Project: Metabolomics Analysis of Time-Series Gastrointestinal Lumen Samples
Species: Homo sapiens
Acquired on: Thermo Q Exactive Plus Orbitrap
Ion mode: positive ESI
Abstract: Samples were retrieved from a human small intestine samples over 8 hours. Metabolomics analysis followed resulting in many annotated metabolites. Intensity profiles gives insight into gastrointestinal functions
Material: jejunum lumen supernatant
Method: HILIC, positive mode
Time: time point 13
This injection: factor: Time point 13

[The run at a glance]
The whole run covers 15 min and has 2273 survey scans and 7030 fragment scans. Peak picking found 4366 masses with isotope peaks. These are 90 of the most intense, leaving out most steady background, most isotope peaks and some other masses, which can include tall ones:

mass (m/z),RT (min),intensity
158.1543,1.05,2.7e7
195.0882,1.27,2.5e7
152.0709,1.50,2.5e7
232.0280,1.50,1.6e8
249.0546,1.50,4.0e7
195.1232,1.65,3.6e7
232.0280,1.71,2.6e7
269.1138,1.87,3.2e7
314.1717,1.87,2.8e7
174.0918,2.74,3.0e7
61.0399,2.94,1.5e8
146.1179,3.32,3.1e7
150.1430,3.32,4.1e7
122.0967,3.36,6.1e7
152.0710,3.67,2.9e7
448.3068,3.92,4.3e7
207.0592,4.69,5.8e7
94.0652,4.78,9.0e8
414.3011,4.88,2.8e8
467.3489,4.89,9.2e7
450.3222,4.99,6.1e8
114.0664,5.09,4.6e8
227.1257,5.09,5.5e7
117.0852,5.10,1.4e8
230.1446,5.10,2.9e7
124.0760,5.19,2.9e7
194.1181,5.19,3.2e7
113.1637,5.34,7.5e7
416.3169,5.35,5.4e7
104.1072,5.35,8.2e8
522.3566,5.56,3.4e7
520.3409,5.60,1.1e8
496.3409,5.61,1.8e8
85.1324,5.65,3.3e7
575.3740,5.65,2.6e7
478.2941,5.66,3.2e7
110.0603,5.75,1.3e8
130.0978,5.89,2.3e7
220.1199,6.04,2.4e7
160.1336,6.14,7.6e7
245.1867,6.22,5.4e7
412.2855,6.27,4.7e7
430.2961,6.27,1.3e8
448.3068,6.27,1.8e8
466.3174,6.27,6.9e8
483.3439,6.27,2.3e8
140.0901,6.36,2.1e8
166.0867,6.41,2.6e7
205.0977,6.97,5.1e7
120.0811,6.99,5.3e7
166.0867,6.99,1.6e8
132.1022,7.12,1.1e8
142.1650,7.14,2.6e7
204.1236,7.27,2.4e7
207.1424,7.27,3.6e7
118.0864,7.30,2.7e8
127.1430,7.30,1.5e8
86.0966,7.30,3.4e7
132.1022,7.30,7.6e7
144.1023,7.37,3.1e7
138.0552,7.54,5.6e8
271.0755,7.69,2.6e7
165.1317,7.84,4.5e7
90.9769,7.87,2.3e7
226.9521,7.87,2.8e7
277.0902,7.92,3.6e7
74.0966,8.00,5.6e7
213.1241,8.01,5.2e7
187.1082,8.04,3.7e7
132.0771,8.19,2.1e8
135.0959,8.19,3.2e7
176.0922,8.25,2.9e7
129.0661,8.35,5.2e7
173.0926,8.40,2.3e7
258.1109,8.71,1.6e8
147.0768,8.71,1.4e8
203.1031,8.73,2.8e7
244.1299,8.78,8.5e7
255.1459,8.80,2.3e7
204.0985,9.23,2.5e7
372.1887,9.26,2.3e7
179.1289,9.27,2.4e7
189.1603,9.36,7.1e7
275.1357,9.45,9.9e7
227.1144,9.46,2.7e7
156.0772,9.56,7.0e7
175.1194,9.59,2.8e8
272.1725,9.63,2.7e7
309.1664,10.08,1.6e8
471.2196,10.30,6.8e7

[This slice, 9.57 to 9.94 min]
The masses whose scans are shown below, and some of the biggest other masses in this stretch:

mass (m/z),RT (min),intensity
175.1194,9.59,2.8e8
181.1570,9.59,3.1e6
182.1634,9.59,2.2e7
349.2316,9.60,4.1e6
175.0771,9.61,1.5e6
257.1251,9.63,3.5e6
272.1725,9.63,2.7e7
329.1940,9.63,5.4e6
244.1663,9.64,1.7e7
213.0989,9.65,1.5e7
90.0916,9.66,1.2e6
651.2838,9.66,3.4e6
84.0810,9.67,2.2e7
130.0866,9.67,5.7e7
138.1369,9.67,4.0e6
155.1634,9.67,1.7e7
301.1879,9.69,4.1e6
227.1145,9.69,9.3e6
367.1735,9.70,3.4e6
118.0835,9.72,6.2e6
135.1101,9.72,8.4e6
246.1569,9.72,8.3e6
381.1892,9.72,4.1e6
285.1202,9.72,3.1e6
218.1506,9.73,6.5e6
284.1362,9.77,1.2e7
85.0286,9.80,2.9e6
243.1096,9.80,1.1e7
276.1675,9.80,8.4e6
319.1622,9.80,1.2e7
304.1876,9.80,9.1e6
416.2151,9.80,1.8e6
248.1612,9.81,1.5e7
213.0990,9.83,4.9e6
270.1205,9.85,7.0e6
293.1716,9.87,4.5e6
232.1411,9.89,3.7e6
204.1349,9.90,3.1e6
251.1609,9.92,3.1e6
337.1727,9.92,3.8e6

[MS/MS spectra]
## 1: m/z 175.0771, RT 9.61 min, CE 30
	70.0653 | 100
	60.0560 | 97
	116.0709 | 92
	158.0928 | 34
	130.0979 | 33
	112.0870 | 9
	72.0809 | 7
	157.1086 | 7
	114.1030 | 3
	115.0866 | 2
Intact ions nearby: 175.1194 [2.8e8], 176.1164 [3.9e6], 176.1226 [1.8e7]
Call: Fragments with one fitting formula: 130.0979 C5H12N3O+, 112.0870 C5H10N3+. The spectrum may be mixed.

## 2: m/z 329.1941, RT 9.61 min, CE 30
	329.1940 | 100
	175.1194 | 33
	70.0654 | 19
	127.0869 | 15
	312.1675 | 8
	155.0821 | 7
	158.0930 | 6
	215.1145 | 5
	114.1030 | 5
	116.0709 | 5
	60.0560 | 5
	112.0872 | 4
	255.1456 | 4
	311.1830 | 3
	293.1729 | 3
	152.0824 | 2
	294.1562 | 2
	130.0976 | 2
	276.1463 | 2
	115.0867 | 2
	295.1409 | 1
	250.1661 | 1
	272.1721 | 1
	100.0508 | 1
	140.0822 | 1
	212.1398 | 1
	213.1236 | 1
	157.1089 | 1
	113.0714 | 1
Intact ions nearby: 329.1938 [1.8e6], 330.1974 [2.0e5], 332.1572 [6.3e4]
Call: Likely H-Gly-Pro-Arg-OH, NCC(=O)N1CCCC1C(=O)NC(CCCN=C(N)N)C(=O)O or a close isomer (C13H24N6O4, [M+H]+). Class: Polypeptides.
Peak assignments: 70.0654 C4H8N+ | 112.0872 C5H10N3+ | 114.1030 C5H12N3+ | 115.0867 C5H11N2O+ | 116.0709 C5H10NO2+ | 127.0869 C6H11N2O+ | 130.0976 C5H12N3O+ | 152.0824 C7H10N3O+ | 155.0821 C7H11N2O2+ | 158.0930 C6H12N3O2+ | 175.1194 C6H15N4O2+ | 215.1145 C8H15N4O3+ | 250.1661 C12H20N5O+ loss of CH5NO3 | 255.1456 C11H19N4O3+ loss of C2H6N2O | 272.1721 C11H22N5O3+ loss of C2H3NO | 276.1463 C13H18N5O2+ loss of 2 H2O + NH3 | 293.1729 C13H21N6O2+ loss of 2 H2O | 294.1562 C13H20N5O3+ loss of H2O + NH3 | 311.1830 C13H23N6O3+ loss of H2O | 312.1675 C13H22N5O4+ loss of NH3 | 329.1940 precursor

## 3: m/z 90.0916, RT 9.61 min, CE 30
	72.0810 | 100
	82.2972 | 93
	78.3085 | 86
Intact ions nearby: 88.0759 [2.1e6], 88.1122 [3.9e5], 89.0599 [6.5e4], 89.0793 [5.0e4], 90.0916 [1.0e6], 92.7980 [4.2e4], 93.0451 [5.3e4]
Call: Composition C4H12NO+; not identified further. A better scan would help confirm this.

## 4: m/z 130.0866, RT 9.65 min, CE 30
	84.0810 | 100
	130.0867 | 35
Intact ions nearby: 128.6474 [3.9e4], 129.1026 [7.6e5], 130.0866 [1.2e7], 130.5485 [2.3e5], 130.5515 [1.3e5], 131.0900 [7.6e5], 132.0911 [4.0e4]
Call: Likely formula C6H11NO2 ([M+H]+, ion C6H12NO2+). Class: Carboxylic acids and derivatives.
Peak assignments: 84.0810 C5H10N+ loss of CH2O2 | 130.0867 precursor
Chance of each structure for C6H11NO2 [M+H]+: cycloleucine, NC1(C(=O)O)CCCC1, p=10% | something else, p=90%

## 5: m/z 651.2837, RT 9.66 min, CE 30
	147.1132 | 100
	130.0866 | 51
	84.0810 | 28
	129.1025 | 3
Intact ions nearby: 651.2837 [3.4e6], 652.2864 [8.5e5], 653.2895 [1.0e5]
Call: Ranked ion formulas (unconfirmed): C24H47N2O18+, score 0.50. Under C24H47N2O18+: assigned ions: 147.1132 C6H15N2O2+, 130.0866 C6H12NO2+, 84.0810 C5H10N+.

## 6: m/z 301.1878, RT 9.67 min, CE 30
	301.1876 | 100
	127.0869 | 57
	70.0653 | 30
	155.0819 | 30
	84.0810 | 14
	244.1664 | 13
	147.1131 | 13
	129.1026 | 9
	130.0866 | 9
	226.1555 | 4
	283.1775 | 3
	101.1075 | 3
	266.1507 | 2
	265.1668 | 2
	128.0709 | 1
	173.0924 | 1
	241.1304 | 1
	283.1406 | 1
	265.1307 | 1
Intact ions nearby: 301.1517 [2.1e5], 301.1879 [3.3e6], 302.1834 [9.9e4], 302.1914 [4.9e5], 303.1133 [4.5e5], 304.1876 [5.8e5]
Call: Tentatively glycylprolyllysine, NCCCCC(NC(=O)C1CCCN1C(=O)CN)C(=O)O or a related isomer (C13H24N4O4, [M+H]+). Class: Polypeptides.
Peak assignments: 70.0653 C4H8N+ | 84.0810 C5H10N+ | 101.1075 C5H13N2+ | 127.0869 C6H11N2O+ | 129.1026 C6H13N2O+ | 130.0866 C6H12NO2+ | 147.1131 C6H15N2O2+ | 155.0819 C7H11N2O2+ | 226.1555 C11H20N3O2+ loss of C2H5NO2 | 244.1664 C11H22N3O3+ loss of C2H3NO | 283.1775 C13H23N4O3+ loss of H2O | 301.1876 precursor

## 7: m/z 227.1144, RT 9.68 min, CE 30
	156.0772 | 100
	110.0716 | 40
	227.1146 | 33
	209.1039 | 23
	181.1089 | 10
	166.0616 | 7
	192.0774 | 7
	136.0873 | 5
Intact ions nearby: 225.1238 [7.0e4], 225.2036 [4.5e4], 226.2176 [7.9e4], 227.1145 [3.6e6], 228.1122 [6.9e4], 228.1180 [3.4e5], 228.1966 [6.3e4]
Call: Tentatively Alanylhistidine, CC(N)C(=O)NC(Cc1cnc[nH]1)C(=O)O or a related isomer (C9H14N4O3, [M+H]+). Class: Carboxylic acids and derivatives.
Peak assignments: 110.0716 C5H8N3+ | 136.0873 C7H10N3+ loss of C2H5NO3 | 156.0772 C6H10N3O2+ loss of C3H5NO | 166.0616 C7H8N3O2+ loss of C2H7NO | 181.1089 C8H13N4O+ loss of CH2O2 | 192.0774 C9H10N3O2+ loss of H2O + NH3 | 209.1039 C9H13N4O2+ loss of H2O | 227.1146 precursor

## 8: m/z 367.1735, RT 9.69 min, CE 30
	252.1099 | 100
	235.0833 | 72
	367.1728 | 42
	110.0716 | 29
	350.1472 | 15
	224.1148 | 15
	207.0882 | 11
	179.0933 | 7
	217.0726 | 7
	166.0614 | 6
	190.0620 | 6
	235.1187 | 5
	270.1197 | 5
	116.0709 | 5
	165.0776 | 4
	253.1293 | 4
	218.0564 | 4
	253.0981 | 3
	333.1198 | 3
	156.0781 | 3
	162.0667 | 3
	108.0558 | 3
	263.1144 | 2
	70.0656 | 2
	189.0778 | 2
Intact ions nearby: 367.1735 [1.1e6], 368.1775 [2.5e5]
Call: Likely NC(=O)CC(N)C(=O)NC(Cc1cnc[nH]1)C(=O)N1CCCC1C(=O)O or a close isomer (C15H22N6O5, [M+H]+). Class: Carboxylic acids and derivatives.
Peak assignments: 110.0716 C5H8N3+ | 116.0709 C5H10NO2+ | 165.0776 C7H9N4O+ | 166.0614 C7H8N3O2+ | 179.0933 C8H11N4O+ | 190.0620 C9H8N3O2+ | 207.0882 C9H11N4O2+ | 217.0726 C10H9N4O2+ | 218.0564 C10H8N3O3+ | 224.1148 C9H14N5O2+ | 235.0833 C10H11N4O3+ | 235.1187 C11H15N4O2+ | 252.1099 C10H14N5O3+ | 253.1293 C11H17N4O3+ | 270.1197 C10H16N5O4+ loss of C5H7NO | 350.1472 C15H20N5O5+ loss of NH3 | 367.1728 precursor

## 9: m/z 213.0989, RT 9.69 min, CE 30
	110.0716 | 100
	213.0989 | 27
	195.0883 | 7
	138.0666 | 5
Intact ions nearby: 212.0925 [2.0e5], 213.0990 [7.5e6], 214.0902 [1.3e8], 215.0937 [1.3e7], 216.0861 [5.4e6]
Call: Tentatively Histidylglycine, NC(Cc1c[nH]cn1)C(=O)NCC(=O)O or a related isomer (C8H12N4O3, [M+H]+). Class: Carboxylic acids and derivatives.
Peak assignments: 110.0716 C5H8N3+ | 138.0666 C6H8N3O+ loss of C2H5NO2 | 195.0883 C8H11N4O2+ loss of H2O | 213.0989 precursor

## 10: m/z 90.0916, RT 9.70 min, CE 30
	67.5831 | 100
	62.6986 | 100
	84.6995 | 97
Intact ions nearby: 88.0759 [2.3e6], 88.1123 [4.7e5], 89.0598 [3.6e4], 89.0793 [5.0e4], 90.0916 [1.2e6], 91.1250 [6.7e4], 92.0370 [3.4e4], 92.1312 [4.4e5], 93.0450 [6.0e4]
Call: Composition C4H12NO+; not identified further. A better scan would help confirm this.

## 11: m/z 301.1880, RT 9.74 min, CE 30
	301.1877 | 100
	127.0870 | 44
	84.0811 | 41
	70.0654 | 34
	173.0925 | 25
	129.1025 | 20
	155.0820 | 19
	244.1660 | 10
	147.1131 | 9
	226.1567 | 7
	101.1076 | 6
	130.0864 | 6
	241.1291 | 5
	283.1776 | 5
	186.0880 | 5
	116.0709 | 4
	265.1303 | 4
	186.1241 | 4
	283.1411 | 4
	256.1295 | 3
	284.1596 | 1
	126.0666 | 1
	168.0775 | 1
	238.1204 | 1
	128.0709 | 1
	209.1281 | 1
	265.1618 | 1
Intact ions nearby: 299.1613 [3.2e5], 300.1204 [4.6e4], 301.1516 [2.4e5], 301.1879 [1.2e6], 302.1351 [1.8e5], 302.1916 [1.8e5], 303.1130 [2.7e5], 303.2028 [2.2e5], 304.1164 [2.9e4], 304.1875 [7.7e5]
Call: Tentatively glycylprolyllysine, NCCCCC(NC(=O)C1CCCN1C(=O)CN)C(=O)O or a related isomer (C13H24N4O4, [M+H]+).
Peak assignments: 70.0654 C4H8N+ | 84.0811 C5H10N+ | 101.1076 C5H13N2+ | 116.0709 C5H10NO2+ | 127.0870 C6H11N2O+ | 129.1025 C6H13N2O+ | 130.0864 C6H12NO2+ | 147.1131 C6H15N2O2+ | 155.0820 C7H11N2O2+ | 173.0925 C7H13N2O3+ | 186.0880 C7H12N3O3+ | 186.1241 C8H16N3O2+ | 244.1660 C11H22N3O3+ loss of C2H3NO | 256.1295 C11H18N3O4+ loss of C2H7N | 283.1776 C13H23N4O3+ loss of H2O | 301.1877 precursor

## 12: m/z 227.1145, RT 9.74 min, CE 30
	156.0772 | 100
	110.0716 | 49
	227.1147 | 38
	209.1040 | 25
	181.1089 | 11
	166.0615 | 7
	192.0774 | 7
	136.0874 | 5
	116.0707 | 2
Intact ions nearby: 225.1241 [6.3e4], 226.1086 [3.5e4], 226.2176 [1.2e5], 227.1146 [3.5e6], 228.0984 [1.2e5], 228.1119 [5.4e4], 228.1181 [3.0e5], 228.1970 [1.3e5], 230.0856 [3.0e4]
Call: Tentatively Alanylhistidine, CC(N)C(=O)NC(Cc1cnc[nH]1)C(=O)O or a related isomer (C9H14N4O3, [M+H]+). Class: Carboxylic acids and derivatives.
Peak assignments: 110.0716 C5H8N3+ | 136.0874 C7H10N3+ loss of C2H5NO3 | 156.0772 C6H10N3O2+ loss of C3H5NO | 166.0615 C7H8N3O2+ loss of C2H7NO | 181.1089 C8H13N4O+ loss of CH2O2 | 192.0774 C9H10N3O2+ loss of H2O + NH3 | 209.1040 C9H13N4O2+ loss of H2O | 227.1147 precursor

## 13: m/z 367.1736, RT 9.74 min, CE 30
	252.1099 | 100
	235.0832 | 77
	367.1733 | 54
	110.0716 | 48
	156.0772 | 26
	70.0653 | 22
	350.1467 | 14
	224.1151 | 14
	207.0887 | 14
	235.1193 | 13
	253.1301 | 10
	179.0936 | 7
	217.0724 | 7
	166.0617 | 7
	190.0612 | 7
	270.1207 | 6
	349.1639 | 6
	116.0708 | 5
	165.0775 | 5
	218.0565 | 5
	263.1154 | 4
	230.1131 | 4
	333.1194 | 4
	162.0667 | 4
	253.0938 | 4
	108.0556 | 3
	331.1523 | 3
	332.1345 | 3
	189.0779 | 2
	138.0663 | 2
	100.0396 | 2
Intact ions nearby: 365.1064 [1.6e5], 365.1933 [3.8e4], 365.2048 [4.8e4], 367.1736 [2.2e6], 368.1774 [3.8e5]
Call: Likely NC(=O)CC(N)C(=O)NC(Cc1cnc[nH]1)C(=O)N1CCCC1C(=O)O or a close isomer (C15H22N6O5, [M+H]+). Class: Carboxylic acids and derivatives.
Peak assignments: 70.0653 C4H8N+ | 110.0716 C5H8N3+ | 116.0708 C5H10NO2+ | 156.0772 C6H10N3O2+ | 165.0775 C7H9N4O+ | 166.0617 C7H8N3O2+ | 179.0936 C8H11N4O+ | 190.0612 C9H8N3O2+ | 207.0887 C9H11N4O2+ | 217.0724 C10H9N4O2+ | 218.0565 C10H8N3O3+ | 224.1151 C9H14N5O2+ | 235.0832 C10H11N4O3+ | 235.1193 C11H15N4O2+ | 252.1099 C10H14N5O3+ | 253.1301 C11H17N4O3+ | 270.1207 C10H16N5O4+ loss of C5H7NO | 350.1467 C15H20N5O5+ loss of NH3 | 367.1733 precursor

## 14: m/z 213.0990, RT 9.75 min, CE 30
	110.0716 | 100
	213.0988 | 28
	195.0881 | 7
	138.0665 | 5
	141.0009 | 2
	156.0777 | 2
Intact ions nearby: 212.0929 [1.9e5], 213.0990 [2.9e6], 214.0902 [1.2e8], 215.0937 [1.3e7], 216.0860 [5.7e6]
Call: Fragments with one fitting formula: 110.0716 C5H8N3+.

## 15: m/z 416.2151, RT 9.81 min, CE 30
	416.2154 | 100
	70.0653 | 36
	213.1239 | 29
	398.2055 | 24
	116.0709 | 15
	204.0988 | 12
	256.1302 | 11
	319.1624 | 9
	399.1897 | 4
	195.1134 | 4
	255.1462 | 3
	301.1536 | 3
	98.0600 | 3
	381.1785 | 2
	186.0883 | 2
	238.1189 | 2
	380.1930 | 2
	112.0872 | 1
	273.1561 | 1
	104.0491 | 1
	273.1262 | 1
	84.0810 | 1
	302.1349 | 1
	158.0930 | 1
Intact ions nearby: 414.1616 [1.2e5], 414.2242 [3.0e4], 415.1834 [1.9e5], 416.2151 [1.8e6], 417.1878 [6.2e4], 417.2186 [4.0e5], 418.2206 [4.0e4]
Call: Likely formula C17H29N5O7 ([M+H]+, ion C17H30N5O7+). Class: Carboxylic acids and derivatives.
Peak assignments: 70.0653 C4H8N+ | 98.0600 C5H8NO+ | 116.0709 C5H10NO2+ | 186.0883 C7H12N3O3+ | 195.1134 C10H15N2O2+ | 204.0988 C7H14N3O4+ | 213.1239 C10H17N2O3+ | 238.1189 C11H16N3O3+ | 255.1462 C11H19N4O3+ | 256.1302 C11H18N3O4+ | 319.1624 C12H23N4O6+ loss of C5H7NO | 380.1930 C17H26N5O5+ loss of 2 H2O | 381.1785 C17H25N4O6+ loss of H2O + NH3 | 398.2055 C17H28N5O6+ loss of H2O | 416.2154 precursor

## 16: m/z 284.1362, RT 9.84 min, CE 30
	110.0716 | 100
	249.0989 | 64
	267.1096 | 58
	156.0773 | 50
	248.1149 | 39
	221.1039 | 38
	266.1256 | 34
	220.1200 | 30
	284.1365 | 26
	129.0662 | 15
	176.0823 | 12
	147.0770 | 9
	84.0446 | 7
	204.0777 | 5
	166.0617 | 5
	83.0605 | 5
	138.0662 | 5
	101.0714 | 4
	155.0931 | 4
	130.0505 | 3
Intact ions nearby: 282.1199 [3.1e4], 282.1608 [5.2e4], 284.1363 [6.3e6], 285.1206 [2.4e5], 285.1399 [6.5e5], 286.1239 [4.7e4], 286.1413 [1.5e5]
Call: Tentatively glutaminylhistidine, NC(=O)CCC(N)C(=O)NC(Cc1cnc[nH]1)C(=O)O or a related isomer (C11H17N5O4, [M+H]+). Class: Carboxylic acids and derivatives.
Peak assignments: 83.0605 C4H7N2+ | 84.0446 C4H6NO+ | 101.0714 C4H9N2O+ | 110.0716 C5H8N3+ | 129.0662 C5H9N2O2+ | 138.0662 C6H8N3O+ | 147.0770 C5H11N2O3+ | 156.0773 C6H10N3O2+ | 166.0617 C7H8N3O2+ | 176.0823 C9H10N3O+ | 204.0777 C10H10N3O2+ | 220.1200 C10H14N5O+ loss of CH2O2 + H2O | 221.1039 C10H13N4O2+ loss of CH5NO2 | 248.1149 C11H14N5O2+ loss of 2 H2O | 249.0989 C11H13N4O3+ loss of H2O + NH3 | 266.1256 C11H16N5O3+ loss of H2O | 267.1096 C11H15N4O4+ loss of NH3 | 284.1365 precursor

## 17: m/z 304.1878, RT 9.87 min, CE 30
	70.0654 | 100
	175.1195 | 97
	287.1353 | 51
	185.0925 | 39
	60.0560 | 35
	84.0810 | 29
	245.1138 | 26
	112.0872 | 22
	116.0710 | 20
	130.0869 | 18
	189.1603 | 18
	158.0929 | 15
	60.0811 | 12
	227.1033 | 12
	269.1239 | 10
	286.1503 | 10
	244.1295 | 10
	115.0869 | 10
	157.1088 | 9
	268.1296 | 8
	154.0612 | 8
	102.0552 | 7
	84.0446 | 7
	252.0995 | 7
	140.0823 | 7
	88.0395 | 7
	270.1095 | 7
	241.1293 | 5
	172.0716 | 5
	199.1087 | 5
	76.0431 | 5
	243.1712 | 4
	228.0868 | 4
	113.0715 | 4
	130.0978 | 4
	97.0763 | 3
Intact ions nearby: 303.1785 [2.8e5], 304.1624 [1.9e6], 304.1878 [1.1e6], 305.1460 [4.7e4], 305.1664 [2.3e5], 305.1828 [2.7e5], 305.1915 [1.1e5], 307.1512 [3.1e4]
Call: Best ion formula, uncertain: C13H26N3O5+. A better scan would help confirm this. The spectrum may be mixed.
Peak assignments: 60.0811 C3H10N+ | 70.0654 C4H8N+ | 84.0446 C4H6NO+ | 84.0810 C5H10N+ | 88.0395 C3H6NO2+ | 102.0552 C4H8NO2+ | 112.0872 C5H10N3+ | 115.0869 C5H11N2O+ | 116.0710 C5H10NO2+ | 130.0869 C6H12NO2+ | 140.0823 C6H10N3O+ | 154.0612 C6H8N3O2+ | 158.0929 C6H12N3O2+ | 172.0716 C6H10N3O3+ | 185.0925 C8H13N2O3+ | 189.1603 C9H21N2O2+ | 199.1087 C9H15N2O3+ | 227.1033 C10H15N2O4+ | 243.1712 C12H23N2O3+ loss of CH3NO2 | 244.1295 C10H18N3O4+ loss of C3H8O | 245.1138 C10H17N2O5+ loss of C3H9N

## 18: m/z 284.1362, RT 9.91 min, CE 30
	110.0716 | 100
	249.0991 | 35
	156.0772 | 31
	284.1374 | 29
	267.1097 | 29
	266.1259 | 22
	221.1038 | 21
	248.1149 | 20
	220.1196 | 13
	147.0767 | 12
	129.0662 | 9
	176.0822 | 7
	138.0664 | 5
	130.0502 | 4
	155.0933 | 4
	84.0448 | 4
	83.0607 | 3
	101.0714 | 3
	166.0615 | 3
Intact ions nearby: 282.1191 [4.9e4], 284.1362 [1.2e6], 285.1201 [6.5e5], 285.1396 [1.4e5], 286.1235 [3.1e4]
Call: Tentatively glutaminylhistidine, NC(=O)CCC(N)C(=O)NC(Cc1cnc[nH]1)C(=O)O or a related isomer (C11H17N5O4, [M+H]+). Class: Carboxylic acids and derivatives.
Peak assignments: 110.0716 C5H8N3+ | 129.0662 C5H9N2O2+ | 130.0502 C5H8NO3+ | 138.0664 C6H8N3O+ | 147.0767 C5H11N2O3+ | 155.0933 C6H11N4O+ | 156.0772 C6H10N3O2+ | 176.0822 C9H10N3O+ | 220.1196 C10H14N5O+ loss of CH2O2 + H2O | 221.1038 C10H13N4O2+ loss of CH5NO2 | 248.1149 C11H14N5O2+ loss of 2 H2O | 249.0991 C11H13N4O3+ loss of H2O + NH3 | 266.1259 C11H16N5O3+ loss of H2O | 267.1097 C11H15N4O4+ loss of NH3 | 284.1374 precursor

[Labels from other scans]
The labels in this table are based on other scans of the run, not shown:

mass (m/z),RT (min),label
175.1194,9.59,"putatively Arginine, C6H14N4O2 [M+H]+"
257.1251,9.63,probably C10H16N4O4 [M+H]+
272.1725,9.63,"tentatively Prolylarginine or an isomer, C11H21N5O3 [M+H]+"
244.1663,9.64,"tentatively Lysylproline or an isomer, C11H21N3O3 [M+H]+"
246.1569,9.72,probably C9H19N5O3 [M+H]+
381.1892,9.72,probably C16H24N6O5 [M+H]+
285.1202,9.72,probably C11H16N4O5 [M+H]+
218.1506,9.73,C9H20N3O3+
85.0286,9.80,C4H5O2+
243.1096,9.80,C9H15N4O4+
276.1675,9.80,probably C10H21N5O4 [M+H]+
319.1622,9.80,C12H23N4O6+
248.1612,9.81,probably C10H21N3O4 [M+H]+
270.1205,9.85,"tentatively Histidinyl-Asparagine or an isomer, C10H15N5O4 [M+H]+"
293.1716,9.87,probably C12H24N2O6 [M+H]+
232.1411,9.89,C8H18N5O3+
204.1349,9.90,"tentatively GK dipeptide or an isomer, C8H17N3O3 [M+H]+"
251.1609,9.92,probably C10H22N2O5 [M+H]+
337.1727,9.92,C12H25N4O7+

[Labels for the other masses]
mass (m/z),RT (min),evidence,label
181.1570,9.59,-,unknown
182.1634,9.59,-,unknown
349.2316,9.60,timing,probably [2M+H]+ of the molecule that gives 175.1194 (putatively Arginine)
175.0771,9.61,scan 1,unknown
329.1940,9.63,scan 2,"likely H-Gly-Pro-Arg-OH or an isomer, C13H24N6O4 [M+H]+"
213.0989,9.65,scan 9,"tentatively Histidylglycine or an isomer, C8H12N4O3 [M+H]+"
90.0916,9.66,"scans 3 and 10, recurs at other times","probably C4H12NO+ (perhaps background, or a peak's tail)"
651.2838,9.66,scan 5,unknown
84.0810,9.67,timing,probably an in-source fragment of the molecule that gives 130.0866 (C6H11NO2)
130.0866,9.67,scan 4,probably C6H11NO2 [M+H]+
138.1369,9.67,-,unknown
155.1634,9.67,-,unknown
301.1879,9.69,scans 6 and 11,"tentatively glycylprolyllysine or an isomer, C13H24N4O4 [M+H]+"
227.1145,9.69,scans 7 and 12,"tentatively Alanylhistidine or an isomer, C9H14N4O3 [M+H]+"
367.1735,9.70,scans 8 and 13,"likely NC(=O)CC(N)C(=O)NC(Cc1cnc[nH]1)C(=O)N1CCCC1C(=O)O or an isomer, C15H22N6O5 [M+H]+"
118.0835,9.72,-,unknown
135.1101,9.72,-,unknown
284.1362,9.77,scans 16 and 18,"tentatively glutaminylhistidine or an isomer, C11H17N5O4 [M+H]+"
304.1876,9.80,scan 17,tentatively C13H26N3O5+ (the spectrum may be mixed)
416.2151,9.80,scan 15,probably C17H29N5O7 [M+H]+
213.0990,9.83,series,"probably an ethoxylated polymer, in a series 44.026 Da apart in neutral mass"

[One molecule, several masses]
- At 9.59 min, 2 masses probably come from one molecule, putatively Arginine (C6H14N4O2): 175.1194 [M+H]+ and 349.2316 [2M+H]+.
- At 9.67 min, 2 masses probably come from one molecule, C6H11NO2: 130.0866 [M+H]+ and 84.0810 fragment.